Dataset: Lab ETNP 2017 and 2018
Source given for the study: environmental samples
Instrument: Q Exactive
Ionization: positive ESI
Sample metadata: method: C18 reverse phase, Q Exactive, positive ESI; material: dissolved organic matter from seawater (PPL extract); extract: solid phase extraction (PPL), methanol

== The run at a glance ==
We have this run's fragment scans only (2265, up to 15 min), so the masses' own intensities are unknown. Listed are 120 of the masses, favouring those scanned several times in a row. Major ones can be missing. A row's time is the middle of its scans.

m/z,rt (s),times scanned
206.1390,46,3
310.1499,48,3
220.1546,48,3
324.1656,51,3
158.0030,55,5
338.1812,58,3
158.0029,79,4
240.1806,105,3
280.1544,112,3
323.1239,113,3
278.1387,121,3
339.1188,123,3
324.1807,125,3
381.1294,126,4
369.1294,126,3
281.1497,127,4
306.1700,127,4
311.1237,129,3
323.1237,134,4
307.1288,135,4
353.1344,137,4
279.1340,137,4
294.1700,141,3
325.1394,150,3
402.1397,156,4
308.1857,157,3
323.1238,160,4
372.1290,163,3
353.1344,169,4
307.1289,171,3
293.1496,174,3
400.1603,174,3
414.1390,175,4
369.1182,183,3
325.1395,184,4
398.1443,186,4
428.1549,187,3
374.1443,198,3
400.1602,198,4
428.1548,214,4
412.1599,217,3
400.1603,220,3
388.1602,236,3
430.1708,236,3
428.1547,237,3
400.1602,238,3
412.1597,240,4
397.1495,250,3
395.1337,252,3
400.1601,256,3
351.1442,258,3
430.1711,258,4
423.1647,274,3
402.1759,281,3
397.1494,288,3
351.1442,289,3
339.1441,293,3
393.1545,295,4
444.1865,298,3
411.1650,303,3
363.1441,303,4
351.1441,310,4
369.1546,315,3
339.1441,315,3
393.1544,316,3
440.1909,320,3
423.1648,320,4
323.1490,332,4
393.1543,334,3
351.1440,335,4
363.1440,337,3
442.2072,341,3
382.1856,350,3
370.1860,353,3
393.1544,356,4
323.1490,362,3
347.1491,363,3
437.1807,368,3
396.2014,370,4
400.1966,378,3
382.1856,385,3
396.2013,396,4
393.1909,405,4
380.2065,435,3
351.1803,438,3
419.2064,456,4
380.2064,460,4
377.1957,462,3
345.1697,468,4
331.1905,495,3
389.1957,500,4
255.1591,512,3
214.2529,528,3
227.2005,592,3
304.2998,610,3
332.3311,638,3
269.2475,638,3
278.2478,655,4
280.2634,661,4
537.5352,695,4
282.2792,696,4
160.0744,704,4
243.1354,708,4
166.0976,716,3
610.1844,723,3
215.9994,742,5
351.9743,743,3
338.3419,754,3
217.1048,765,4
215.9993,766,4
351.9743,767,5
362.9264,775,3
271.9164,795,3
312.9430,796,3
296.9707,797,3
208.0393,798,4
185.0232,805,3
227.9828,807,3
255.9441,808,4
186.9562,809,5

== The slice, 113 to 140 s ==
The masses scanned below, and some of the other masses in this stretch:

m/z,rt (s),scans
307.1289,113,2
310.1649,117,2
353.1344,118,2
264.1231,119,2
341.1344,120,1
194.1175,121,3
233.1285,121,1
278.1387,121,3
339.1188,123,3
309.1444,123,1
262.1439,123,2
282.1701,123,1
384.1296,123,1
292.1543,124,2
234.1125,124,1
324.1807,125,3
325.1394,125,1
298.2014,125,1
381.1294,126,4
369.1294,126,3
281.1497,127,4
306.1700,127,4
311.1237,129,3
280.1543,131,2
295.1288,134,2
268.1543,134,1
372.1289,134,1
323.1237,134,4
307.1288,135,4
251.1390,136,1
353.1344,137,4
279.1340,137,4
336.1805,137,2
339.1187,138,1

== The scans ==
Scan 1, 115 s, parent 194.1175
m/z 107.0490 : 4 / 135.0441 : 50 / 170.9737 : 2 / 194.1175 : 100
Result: The ion is C11H16NO2+.
Peak formulas, by exact mass:
  107.0490 = C7H7O+ (C4H9NO lost)
  135.0441 = C8H7O2+ (C3H9N lost)
  194.1175 = C11H16NO2+ precursor

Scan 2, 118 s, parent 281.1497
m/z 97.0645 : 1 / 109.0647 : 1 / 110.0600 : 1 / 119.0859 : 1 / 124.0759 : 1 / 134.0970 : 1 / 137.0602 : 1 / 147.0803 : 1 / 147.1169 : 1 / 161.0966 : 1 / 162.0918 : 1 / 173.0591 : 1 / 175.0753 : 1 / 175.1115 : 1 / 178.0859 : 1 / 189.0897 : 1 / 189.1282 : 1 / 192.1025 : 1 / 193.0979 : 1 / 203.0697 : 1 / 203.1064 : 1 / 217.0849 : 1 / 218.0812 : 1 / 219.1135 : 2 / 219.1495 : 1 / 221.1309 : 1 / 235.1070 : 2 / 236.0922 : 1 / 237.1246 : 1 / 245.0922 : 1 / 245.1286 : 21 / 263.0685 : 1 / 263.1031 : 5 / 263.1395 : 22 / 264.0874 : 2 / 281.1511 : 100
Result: The ion is C14H21N2O4+.
Peak formulas, by exact mass:
  119.0859 = C9H11+
  124.0759 = C7H10NO+
  161.0966 = C11H13O+
  175.0753 = C11H11O2+
  178.0859 = C10H12NO2+
  192.1025 = C11H14NO2+ (C3H7NO2 lost)
  193.0979 = C10H13N2O2+ (C4H8O2 lost)
  219.1135 = C12H15N2O2+ (C2H6O2 lost)
  219.1495 = C13H19N2O+ (CH2O3 lost)
  235.1070 = C12H15N2O3+ (C2H6O lost)
  236.0922 = C12H14NO4+ (C2H7N lost)
  245.1286 = C14H17N2O2+ (2 H2O lost)
  263.1395 = C14H19N2O3+ (H2O lost)
  281.1511 = C14H21N2O4+ precursor
Chance of each structure for C14H20N2O4 [M+H]+:
  NCCCC(NC(Cc1ccccc1)C(=O)O)C(=O)O, p=15%
  2,5-bis(propylamino)terephthalic acid, CCCNc1cc(C(=O)O)c(NCCC)cc1C(=O)O, p=9%
  other, p=76%

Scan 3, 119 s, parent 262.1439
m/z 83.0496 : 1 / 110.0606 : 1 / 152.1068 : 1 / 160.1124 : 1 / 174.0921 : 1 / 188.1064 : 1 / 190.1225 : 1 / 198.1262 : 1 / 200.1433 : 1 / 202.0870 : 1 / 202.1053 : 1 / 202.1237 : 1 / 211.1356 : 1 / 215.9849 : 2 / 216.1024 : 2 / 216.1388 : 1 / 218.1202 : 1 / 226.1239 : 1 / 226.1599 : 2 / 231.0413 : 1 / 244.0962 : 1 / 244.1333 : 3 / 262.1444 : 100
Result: The ion is C15H20NO3+.
Peak formulas, by exact mass:
  83.0496 = C5H7O+
  110.0606 = C6H8NO+
  152.1068 = C9H14NO+
  160.1124 = C11H14N+
  174.0921 = C11H12NO+ (C4H8O2 lost)
  188.1064 = C12H14NO+ (C3H6O2 lost)
  190.1225 = C12H16NO+ (C3H4O2 lost)
  200.1433 = C14H18N+ (CH2O3 lost)
  202.0870 = C12H12NO2+ (C3H8O lost)
  202.1237 = C13H16NO+ (C2H4O2 lost)
  216.1024 = C13H14NO2+ (C2H6O lost)
  216.1388 = C14H18NO+ (CH2O2 lost)
  244.1333 = C15H18NO2+ (H2O lost)
  262.1444 = C15H20NO3+ precursor
Chance of each structure for C15H19NO3 [M+H]+:
  CC1=C2C3OC(=O)C(C)C3CCC2(C)C=CC1=NO, p=26%
  Cc1c(CO)c2c(c3c1C(C)CC3C)NC(=O)C2O (in silico), p=3%
  other, p=71%

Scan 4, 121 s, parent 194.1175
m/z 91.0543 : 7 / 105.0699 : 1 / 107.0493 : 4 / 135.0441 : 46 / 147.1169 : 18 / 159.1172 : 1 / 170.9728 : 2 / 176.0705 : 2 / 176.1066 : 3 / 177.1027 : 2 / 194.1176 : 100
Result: The ion is C11H16NO2+.
Peak formulas, by exact mass:
  91.0543 = C7H7+
  107.0493 = C7H7O+ (C4H9NO lost)
  135.0441 = C8H7O2+ (C3H9N lost)
  176.1066 = C11H14NO+ (H2O lost)
  194.1176 = C11H16NO2+ precursor

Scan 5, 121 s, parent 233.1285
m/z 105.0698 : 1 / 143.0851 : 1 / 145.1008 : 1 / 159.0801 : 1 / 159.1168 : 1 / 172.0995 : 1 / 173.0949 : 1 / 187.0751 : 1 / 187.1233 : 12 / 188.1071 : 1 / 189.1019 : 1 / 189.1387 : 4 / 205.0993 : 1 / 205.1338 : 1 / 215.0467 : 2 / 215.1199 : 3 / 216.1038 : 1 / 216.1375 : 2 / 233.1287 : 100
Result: C13H17N2O2+; most likely C13H16N2O2 as [M+H]+. No structure assigned.
Peak formulas, by exact mass:
  105.0698 = C8H9+
  143.0851 = C11H11+ (C2H6N2O2 lost)
  145.1008 = C11H13+ (C2H4N2O2 lost)
  159.0801 = C11H11O+ (C2H6N2O lost)
  159.1168 = C12H15+ (CH2N2O2 lost)
  187.0751 = C12H11O2+ (CH6N2 lost)
  187.1233 = C12H15N2+ (CH2O2 lost)
  188.1071 = C12H14NO+ (CH3NO lost)
  189.1019 = C11H13N2O+ (C2H4O lost)
  189.1387 = C12H17N2+ (CO2 lost)
  205.1338 = C12H17N2O+ (CO lost)
  233.1287 = C13H17N2O2+ precursor

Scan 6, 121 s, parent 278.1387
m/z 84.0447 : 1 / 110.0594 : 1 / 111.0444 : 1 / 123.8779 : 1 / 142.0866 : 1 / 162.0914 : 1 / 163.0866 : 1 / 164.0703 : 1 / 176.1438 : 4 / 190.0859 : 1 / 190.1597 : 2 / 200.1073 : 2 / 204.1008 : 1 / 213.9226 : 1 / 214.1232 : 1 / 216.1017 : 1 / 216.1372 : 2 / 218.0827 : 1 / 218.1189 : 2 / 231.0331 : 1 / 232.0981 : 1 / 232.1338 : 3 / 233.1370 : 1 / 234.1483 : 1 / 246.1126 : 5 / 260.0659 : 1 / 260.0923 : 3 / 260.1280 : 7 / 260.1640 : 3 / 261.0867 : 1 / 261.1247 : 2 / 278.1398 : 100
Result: The ion is C15H20NO4+.
Peak formulas, by exact mass:
  84.0447 = C4H6NO+
  110.0594 = C6H8NO+
  111.0444 = C6H7O2+
  142.0866 = C7H12NO2+
  162.0914 = C10H12NO+
  164.0703 = C9H10NO2+
  176.1438 = C12H18N+
  190.0859 = C11H12NO2+ (C4H8O2 lost)
  190.1597 = C13H20N+ (C2O4 lost)
  200.1073 = C13H14NO+ (C2H6O3 lost)
  214.1232 = C14H16NO+ (CH2O2 + H2O lost)
  216.1017 = C13H14NO2+ (C2H6O2 lost)
  232.1338 = C14H18NO2+ (CH2O2 lost)
  234.1483 = C14H20NO2+ (CO2 lost)
  246.1126 = C14H16NO3+ (CH4O lost)
  260.1280 = C15H18NO3+ (H2O lost)
  278.1398 = C15H20NO4+ precursor

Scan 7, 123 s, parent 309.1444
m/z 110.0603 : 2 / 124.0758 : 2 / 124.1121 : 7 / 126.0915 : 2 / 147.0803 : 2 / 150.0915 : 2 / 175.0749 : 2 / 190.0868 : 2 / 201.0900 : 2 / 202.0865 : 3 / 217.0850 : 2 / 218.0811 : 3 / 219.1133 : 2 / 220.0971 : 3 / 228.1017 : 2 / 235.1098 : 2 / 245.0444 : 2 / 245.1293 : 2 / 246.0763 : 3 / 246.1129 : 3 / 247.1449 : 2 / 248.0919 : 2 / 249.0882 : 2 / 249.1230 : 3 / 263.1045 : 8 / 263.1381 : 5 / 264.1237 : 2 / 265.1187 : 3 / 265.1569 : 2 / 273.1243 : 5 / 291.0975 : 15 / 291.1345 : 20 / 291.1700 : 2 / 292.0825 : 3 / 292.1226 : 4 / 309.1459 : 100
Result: The ion is C15H21N2O5+.
Peak formulas, by exact mass:
  110.0603 = C6H8NO+
  124.0758 = C7H10NO+
  124.1121 = C8H14N+
  126.0915 = C7H12NO+
  147.0803 = C10H11O+
  150.0915 = C9H12NO+
  175.0749 = C11H11O2+
  190.0868 = C11H12NO2+
  202.0865 = C12H12NO2+
  218.0811 = C12H12NO3+ (C3H9NO2 lost)
  219.1133 = C12H15N2O2+ (C3H6O3 lost)
  220.0971 = C12H14NO3+ (C3H7NO2 lost)
  228.1017 = C14H14NO2+
  245.1293 = C14H17N2O2+ (CH2O2 + H2O lost)
  246.0763 = C13H12NO4+
  246.1129 = C14H16NO3+ (CH5NO2 lost)
  247.1449 = C14H19N2O2+ (CH2O3 lost)
  248.0919 = C13H14NO4+ (C2H7NO lost)
  249.0882 = C12H13N2O4+ (C3H8O lost)
  249.1230 = C13H17N2O3+ (C2H4O2 lost)
  264.1237 = C14H18NO4+ (CH3NO lost)
  265.1187 = C13H17N2O4+ (C2H4O lost)
  273.1243 = C15H17N2O3+ (2 H2O lost)
  291.1345 = C15H19N2O4+ (H2O lost)
  309.1459 = C15H21N2O5+ precursor

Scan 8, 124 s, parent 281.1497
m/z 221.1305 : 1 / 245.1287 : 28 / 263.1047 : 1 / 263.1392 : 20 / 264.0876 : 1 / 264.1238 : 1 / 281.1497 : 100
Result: The ion is C14H21N2O4+.
Peak formulas, by exact mass:
  245.1287 = C14H17N2O2+ (2 H2O lost)
  263.1392 = C14H19N2O3+ (H2O lost)
  281.1497 = C14H21N2O4+ precursor
Chance of each structure for C14H20N2O4 [M+H]+:
  NCCCC(NC(Cc1ccccc1)C(=O)O)C(=O)O, p=16%
  2,5-bis(propylamino)terephthalic acid, CCCNc1cc(C(=O)O)c(NCCC)cc1C(=O)O, p=9%
  other, p=75%

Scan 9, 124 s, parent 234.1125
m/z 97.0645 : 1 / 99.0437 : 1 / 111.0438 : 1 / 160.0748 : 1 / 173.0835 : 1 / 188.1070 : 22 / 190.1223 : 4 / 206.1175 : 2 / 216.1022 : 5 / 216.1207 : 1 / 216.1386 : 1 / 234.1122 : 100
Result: The ion is C13H16NO3+.
Peak formulas, by exact mass:
  97.0645 = C6H9O+
  111.0438 = C6H7O2+
  188.1070 = C12H14NO+ (CH2O2 lost)
  190.1223 = C12H16NO+ (CO2 lost)
  206.1175 = C12H16NO2+ (CO lost)
  216.1022 = C13H14NO2+ (H2O lost)
  234.1122 = C13H16NO3+ precursor

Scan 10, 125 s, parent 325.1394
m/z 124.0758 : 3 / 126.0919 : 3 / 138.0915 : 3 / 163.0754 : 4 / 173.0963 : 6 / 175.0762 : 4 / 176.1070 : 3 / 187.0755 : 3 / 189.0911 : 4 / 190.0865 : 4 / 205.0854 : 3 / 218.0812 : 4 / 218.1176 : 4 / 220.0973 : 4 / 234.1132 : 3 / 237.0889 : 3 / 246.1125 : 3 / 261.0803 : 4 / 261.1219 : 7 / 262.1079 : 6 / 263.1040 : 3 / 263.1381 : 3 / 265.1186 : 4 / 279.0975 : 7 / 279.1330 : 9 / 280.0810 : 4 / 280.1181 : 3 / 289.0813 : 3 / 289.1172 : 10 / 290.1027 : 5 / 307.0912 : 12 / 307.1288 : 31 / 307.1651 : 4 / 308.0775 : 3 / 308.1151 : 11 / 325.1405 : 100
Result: The ion is C15H21N2O6+.
Peak formulas, by exact mass:
  124.0758 = C7H10NO+
  126.0919 = C7H12NO+
  138.0915 = C8H12NO+
  163.0754 = C10H11O2+
  173.0963 = C12H13O+
  175.0762 = C11H11O2+
  176.1070 = C11H14NO+
  187.0755 = C12H11O2+
  189.0911 = C12H13O2+
  190.0865 = C11H12NO2+
  205.0854 = C12H13O3+
  218.0812 = C12H12NO3+
  218.1176 = C13H16NO2+
  220.0973 = C12H14NO3+
  234.1132 = C13H16NO3+ (C2H5NO3 lost)
  246.1125 = C14H16NO3+ (CH5NO3 lost)
  262.1079 = C14H16NO4+ (CH5NO2 lost)
  265.1186 = C13H17N2O4+ (C2H4O2 lost)
  279.0975 = C13H15N2O5+ (C2H6O lost)
  280.0810 = C13H14NO6+ (C2H7N lost)
  280.1181 = C14H18NO5+ (CH3NO lost)
  290.1027 = C15H16NO5+ (H2O + NH3 lost)
  307.1288 = C15H19N2O5+ (H2O lost)
  325.1405 = C15H21N2O6+ precursor

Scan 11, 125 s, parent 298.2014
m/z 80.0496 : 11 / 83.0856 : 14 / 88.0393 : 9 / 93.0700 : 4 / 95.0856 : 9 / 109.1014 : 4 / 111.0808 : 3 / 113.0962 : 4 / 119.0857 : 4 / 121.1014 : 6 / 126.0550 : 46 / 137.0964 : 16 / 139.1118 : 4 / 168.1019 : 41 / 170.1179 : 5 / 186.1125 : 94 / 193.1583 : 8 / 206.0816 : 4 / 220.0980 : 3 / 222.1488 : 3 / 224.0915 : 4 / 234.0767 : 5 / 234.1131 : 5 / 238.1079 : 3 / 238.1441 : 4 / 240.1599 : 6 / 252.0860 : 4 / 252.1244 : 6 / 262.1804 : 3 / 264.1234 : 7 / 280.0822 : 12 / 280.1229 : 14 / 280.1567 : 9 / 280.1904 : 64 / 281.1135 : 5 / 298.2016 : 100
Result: The ion is C16H28NO4+.
Peak formulas, by exact mass:
  80.0496 = C5H6N+
  83.0856 = C6H11+
  88.0393 = C3H6NO2+
  93.0700 = C7H9+
  95.0856 = C7H11+
  109.1014 = C8H13+
  113.0962 = C7H13O+
  119.0857 = C9H11+
  121.1014 = C9H13+
  126.0550 = C6H8NO2+
  137.0964 = C9H13O+
  139.1118 = C9H15O+
  168.1019 = C9H14NO2+
  170.1179 = C9H16NO2+
  186.1125 = C9H16NO3+
  193.1583 = C13H21O+
  238.1441 = C13H20NO3+ (C3H8O lost)
  240.1599 = C13H22NO3+ (C3H6O lost)
  280.1904 = C16H26NO3+ (H2O lost)
  298.2016 = C16H28NO4+ precursor

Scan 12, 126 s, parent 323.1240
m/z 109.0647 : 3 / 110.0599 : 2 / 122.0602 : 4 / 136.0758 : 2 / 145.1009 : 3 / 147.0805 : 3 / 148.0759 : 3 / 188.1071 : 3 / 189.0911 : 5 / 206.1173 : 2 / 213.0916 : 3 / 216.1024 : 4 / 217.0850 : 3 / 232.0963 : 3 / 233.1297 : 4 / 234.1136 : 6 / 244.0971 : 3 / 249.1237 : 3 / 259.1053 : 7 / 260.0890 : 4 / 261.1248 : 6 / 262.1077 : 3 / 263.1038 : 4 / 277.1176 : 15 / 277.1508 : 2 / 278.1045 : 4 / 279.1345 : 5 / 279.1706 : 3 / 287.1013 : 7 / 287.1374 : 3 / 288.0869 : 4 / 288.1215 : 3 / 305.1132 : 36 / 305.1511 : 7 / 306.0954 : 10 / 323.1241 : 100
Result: The ion is C15H19N2O6+.
Peak formulas, by exact mass:
  109.0647 = C7H9O+
  110.0599 = C6H8NO+
  122.0602 = C7H8NO+
  136.0758 = C8H10NO+
  145.1009 = C11H13+
  147.0805 = C10H11O+
  148.0759 = C9H10NO+
  188.1071 = C12H14NO+
  189.0911 = C12H13O2+
  206.1173 = C12H16NO2+
  213.0916 = C14H13O2+
  216.1024 = C13H14NO2+
  232.0963 = C13H14NO3+ (C2H5NO3 lost)
  234.1136 = C13H16NO3+ (C2H3NO3 lost)
  244.0971 = C14H14NO3+ (CH5NO3 lost)
  249.1237 = C13H17N2O3+ (C2H2O3 lost)
  259.1053 = C11H17NO6+•
  262.1077 = C14H16NO4+ (CH3NO2 lost)
  263.1038 = C13H15N2O4+ (C2H4O2 lost)
  277.1176 = C14H17N2O4+ (CH2O2 lost)
  279.1345 = C14H19N2O4+ (CO2 lost)
  288.0869 = C15H14NO5+ (H2O + NH3 lost)
  305.1132 = C15H17N2O5+ (H2O lost)
  323.1241 = C15H19N2O6+ precursor

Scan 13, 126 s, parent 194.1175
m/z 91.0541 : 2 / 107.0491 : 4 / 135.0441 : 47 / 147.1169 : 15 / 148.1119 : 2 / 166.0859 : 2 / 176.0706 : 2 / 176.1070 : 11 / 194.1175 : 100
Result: The ion is C11H16NO2+.
Peak formulas, by exact mass:
  107.0491 = C7H7O+ (C4H9NO lost)
  135.0441 = C8H7O2+ (C3H9N lost)
  148.1119 = C10H14N+ (CH2O2 lost)
  166.0859 = C9H12NO2+ (C2H4 lost)
  176.1070 = C11H14NO+ (H2O lost)
  194.1175 = C11H16NO2+ precursor

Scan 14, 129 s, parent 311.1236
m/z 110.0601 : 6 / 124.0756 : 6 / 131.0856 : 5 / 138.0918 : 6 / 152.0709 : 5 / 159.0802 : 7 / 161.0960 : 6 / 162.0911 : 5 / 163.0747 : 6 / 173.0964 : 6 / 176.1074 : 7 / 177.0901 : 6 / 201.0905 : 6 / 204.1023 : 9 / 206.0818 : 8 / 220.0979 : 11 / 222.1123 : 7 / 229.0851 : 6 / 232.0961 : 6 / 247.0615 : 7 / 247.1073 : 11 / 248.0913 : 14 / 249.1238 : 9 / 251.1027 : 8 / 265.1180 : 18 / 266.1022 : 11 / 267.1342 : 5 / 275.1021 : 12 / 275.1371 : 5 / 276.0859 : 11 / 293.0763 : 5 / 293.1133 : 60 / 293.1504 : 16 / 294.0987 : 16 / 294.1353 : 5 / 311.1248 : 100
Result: C14H19N2O6+; most likely C14H18N2O6 as [M+H]+. No structure assigned.
Peak formulas, by exact mass:
  110.0601 = C6H8NO+
  124.0756 = C7H10NO+
  131.0856 = C10H11+
  138.0918 = C8H12NO+
  152.0709 = C8H10NO2+
  159.0802 = C11H11O+
  161.0960 = C11H13O+
  162.0911 = C10H12NO+
  163.0747 = C10H11O2+
  173.0964 = C12H13O+
  176.1074 = C11H14NO+
  201.0905 = C13H13O2+
  204.1023 = C12H14NO2+
  206.0818 = C11H12NO3+
  220.0979 = C12H14NO3+ (C2H5NO3 lost)
  222.1123 = C12H16NO3+ (C2H3NO3 lost)
  232.0961 = C13H14NO3+ (CH5NO3 lost)
  247.1073 = C13H15N2O3+ (CH2O2 + H2O lost)
  248.0913 = C13H14NO4+ (CH5NO2 lost)
  249.1238 = C13H17N2O3+ (CH2O3 lost)
  251.1027 = C12H15N2O4+ (C2H4O2 lost)
  265.1180 = C13H17N2O4+ (CH2O2 lost)
  266.1022 = C13H16NO5+ (CH3NO lost)
  267.1342 = C13H19N2O4+ (CO2 lost)
  275.1021 = C14H15N2O4+ (2 H2O lost)
  276.0859 = C14H14NO5+ (H2O + NH3 lost)
  293.1133 = C14H17N2O5+ (H2O lost)
  311.1248 = C14H19N2O6+ precursor

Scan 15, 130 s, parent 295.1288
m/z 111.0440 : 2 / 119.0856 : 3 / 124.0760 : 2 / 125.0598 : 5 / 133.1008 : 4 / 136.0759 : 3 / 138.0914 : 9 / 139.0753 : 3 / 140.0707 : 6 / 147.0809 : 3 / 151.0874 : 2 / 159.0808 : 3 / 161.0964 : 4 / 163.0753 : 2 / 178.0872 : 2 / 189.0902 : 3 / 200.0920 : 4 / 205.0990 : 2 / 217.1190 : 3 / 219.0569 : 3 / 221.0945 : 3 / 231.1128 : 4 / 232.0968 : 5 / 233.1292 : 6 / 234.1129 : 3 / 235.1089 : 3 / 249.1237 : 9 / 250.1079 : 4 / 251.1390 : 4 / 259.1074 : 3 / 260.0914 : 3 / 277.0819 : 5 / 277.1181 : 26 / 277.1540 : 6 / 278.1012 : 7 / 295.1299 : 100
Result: The ion is C14H19N2O5+.
Peak formulas, by exact mass:
  111.0440 = C6H7O2+
  119.0856 = C9H11+
  124.0760 = C7H10NO+
  125.0598 = C7H9O2+
  133.1008 = C10H13+
  136.0759 = C8H10NO+
  138.0914 = C8H12NO+
  139.0753 = C8H11O2+
  140.0707 = C7H10NO2+
  147.0809 = C10H11O+
  151.0874 = C8H11N2O+
  159.0808 = C11H11O+
  161.0964 = C11H13O+
  163.0753 = C10H11O2+
  178.0872 = C10H12NO2+
  189.0902 = C12H13O2+
  200.0920 = C9H14NO4+ (C5H5NO lost)
  231.1128 = C13H15N2O2+ (CH2O2 + H2O lost)
  232.0968 = C13H14NO3+ (CH5NO2 lost)
  233.1292 = C13H17N2O2+ (CH2O3 lost)
  234.1129 = C13H16NO3+ (CH3NO2 lost)
  235.1089 = C12H15N2O3+ (C2H4O2 lost)
  249.1237 = C13H17N2O3+ (CH2O2 lost)
  250.1079 = C13H16NO4+ (CH3NO lost)
  251.1390 = C13H19N2O3+ (CO2 lost)
  259.1074 = C14H15N2O3+ (2 H2O lost)
  260.0914 = C14H14NO4+ (H2O + NH3 lost)
  277.1181 = C14H17N2O4+ (H2O lost)
  295.1299 = C14H19N2O5+ precursor

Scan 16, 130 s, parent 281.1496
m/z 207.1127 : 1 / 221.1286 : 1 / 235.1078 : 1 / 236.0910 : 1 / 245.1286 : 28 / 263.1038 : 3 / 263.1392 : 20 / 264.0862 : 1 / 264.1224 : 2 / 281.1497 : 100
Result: The ion is C14H21N2O4+.
Peak formulas, by exact mass:
  245.1286 = C14H17N2O2+ (2 H2O lost)
  263.1392 = C14H19N2O3+ (H2O lost)
  264.1224 = C14H18NO4+ (NH3 lost)
  281.1497 = C14H21N2O4+ precursor
Chance of each structure for C14H20N2O4 [M+H]+:
  NCCCC(NC(Cc1ccccc1)C(=O)O)C(=O)O, p=16%
  2,5-bis(propylamino)terephthalic acid, CCCNc1cc(C(=O)O)c(NCCC)cc1C(=O)O, p=9%
  other, p=75%

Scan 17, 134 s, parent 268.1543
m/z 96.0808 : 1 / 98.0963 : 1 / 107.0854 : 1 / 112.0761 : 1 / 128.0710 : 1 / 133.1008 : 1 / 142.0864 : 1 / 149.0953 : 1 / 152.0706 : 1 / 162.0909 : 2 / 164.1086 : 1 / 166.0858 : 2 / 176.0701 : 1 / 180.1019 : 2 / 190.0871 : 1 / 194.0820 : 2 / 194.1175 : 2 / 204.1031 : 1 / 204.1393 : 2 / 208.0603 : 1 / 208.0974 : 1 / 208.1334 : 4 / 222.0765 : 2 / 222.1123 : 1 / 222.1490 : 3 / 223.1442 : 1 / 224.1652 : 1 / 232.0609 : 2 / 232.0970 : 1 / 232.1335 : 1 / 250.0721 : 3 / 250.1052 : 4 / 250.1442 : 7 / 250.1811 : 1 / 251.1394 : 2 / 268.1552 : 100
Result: The ion is C14H22NO4+.
Peak formulas, by exact mass:
  96.0808 = C6H10N+
  98.0963 = C6H12N+
  107.0854 = C8H11+
  112.0761 = C6H10NO+
  128.0710 = C6H10NO2+
  133.1008 = C10H13+
  142.0864 = C7H12NO2+
  149.0953 = C10H13O+
  152.0706 = C8H10NO2+
  162.0909 = C10H12NO+
  166.0858 = C9H12NO2+
  180.1019 = C10H14NO2+ (C4H8O2 lost)
  190.0871 = C11H12NO2+
  194.0820 = C10H12NO3+ (C4H10O lost)
  194.1175 = C11H16NO2+ (C3H6O2 lost)
  204.1393 = C13H18NO+ (CH2O2 + H2O lost)
  208.0974 = C11H14NO3+ (C3H8O lost)
  208.1334 = C12H18NO2+ (C2H4O2 lost)
  222.1123 = C12H16NO3+ (C2H6O lost)
  222.1490 = C13H20NO2+ (CH2O2 lost)
  224.1652 = C13H22NO2+ (CO2 lost)
  232.1335 = C14H18NO2+ (2 H2O lost)
  250.1442 = C14H20NO3+ (H2O lost)
  268.1552 = C14H22NO4+ precursor

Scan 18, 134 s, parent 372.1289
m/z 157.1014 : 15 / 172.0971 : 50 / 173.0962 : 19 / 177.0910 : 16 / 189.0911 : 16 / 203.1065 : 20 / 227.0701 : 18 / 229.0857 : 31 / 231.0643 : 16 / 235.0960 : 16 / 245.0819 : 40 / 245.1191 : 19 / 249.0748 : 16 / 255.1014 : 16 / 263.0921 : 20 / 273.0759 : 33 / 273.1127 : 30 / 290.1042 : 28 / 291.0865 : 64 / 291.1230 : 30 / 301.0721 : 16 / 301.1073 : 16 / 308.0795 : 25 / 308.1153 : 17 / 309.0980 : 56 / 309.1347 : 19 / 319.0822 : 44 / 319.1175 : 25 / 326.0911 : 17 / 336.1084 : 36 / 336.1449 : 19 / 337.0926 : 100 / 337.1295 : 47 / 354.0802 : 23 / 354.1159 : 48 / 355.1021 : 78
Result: The ion is C16H22NO9+.
Peak formulas, by exact mass:
  157.1014 = C12H13+
  172.0971 = C8H14NO3+
  173.0962 = C12H13O+
  177.0910 = C11H13O2+
  189.0911 = C12H13O2+
  203.1065 = C13H15O2+
  227.0701 = C14H11O3+
  229.0857 = C14H13O3+
  235.0960 = C13H15O4+
  245.0819 = C14H13O4+
  263.0921 = C14H15O5+
  273.0759 = C15H13O5+
  291.0865 = C15H15O6+
  309.0980 = C15H17O7+ (CH5NO2 lost)
  319.0822 = C16H15O7+ (2 H2O + NH3 lost)
  336.1084 = C16H18NO7+ (2 H2O lost)
  337.0926 = C16H17O8+ (H2O + NH3 lost)
  355.1021 = C16H19O9+ (NH3 lost)

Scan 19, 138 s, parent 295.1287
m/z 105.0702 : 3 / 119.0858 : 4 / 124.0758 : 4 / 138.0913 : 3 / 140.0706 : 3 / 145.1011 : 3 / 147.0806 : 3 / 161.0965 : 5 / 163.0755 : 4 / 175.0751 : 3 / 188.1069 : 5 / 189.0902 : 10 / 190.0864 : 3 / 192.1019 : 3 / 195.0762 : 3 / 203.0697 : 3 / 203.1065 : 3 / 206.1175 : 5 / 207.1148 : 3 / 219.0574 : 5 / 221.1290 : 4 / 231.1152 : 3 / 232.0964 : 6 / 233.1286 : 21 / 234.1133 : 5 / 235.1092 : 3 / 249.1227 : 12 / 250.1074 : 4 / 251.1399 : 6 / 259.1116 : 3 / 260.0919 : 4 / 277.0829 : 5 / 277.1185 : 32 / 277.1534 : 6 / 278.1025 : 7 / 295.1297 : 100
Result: The ion is C14H19N2O5+.
Peak formulas, by exact mass:
  105.0702 = C8H9+
  119.0858 = C9H11+
  124.0758 = C7H10NO+
  138.0913 = C8H12NO+
  140.0706 = C7H10NO2+
  145.1011 = C11H13+
  147.0806 = C10H11O+
  161.0965 = C11H13O+
  163.0755 = C10H11O2+
  175.0751 = C11H11O2+
  188.1069 = C12H14NO+
  189.0902 = C12H13O2+
  190.0864 = C11H12NO2+
  192.1019 = C11H14NO2+
  195.0762 = C9H11N2O3+
  203.0697 = C12H11O3+ (C2H8N2O2 lost)
  203.1065 = C13H15O2+ (CH4N2O3 lost)
  206.1175 = C12H16NO2+ (C2H3NO3 lost)
  221.1290 = C12H17N2O2+ (C2H2O3 lost)
  232.0964 = C13H14NO3+ (CH5NO2 lost)
  233.1286 = C13H17N2O2+ (CH2O3 lost)
  234.1133 = C13H16NO3+ (CH3NO2 lost)
  249.1227 = C13H17N2O3+ (CH2O2 lost)
  250.1074 = C13H16NO4+ (CH3NO lost)
  251.1399 = C13H19N2O3+ (CO2 lost)
  260.0919 = C14H14NO4+ (H2O + NH3 lost)
  277.1185 = C14H17N2O4+ (H2O lost)
  278.1025 = C14H16NO5+ (NH3 lost)
  295.1297 = C14H19N2O5+ precursor

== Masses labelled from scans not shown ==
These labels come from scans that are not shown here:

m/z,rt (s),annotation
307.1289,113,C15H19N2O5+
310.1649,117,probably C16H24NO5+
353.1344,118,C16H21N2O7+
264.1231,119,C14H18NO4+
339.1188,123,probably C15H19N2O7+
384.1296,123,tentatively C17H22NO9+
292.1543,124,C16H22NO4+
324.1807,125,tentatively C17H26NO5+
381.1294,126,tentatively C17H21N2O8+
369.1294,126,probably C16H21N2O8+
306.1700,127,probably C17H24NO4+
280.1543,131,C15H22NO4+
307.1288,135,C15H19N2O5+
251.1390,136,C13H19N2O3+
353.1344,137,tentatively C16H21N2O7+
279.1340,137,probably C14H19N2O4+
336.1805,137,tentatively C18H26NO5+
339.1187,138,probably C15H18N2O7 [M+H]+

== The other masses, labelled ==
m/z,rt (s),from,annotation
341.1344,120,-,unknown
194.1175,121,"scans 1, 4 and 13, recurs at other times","C11H16NO2+ (perhaps background, or a peak's tail)"
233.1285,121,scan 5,probably C13H16N2O2 [M+H]+
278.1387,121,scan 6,C15H20NO4+
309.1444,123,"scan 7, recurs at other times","C15H21N2O5+ (perhaps background, or a peak's tail)"
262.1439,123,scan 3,C15H20NO3+
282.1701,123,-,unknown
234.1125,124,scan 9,C13H16NO3+
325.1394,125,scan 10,C15H21N2O6+
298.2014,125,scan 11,C16H28NO4+
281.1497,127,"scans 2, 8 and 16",C14H21N2O4+
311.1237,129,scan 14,probably C14H18N2O6 [M+H]+
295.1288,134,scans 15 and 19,C14H19N2O5+
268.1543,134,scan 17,C14H22NO4+
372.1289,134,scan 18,C16H22NO9+
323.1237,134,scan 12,C15H19N2O6+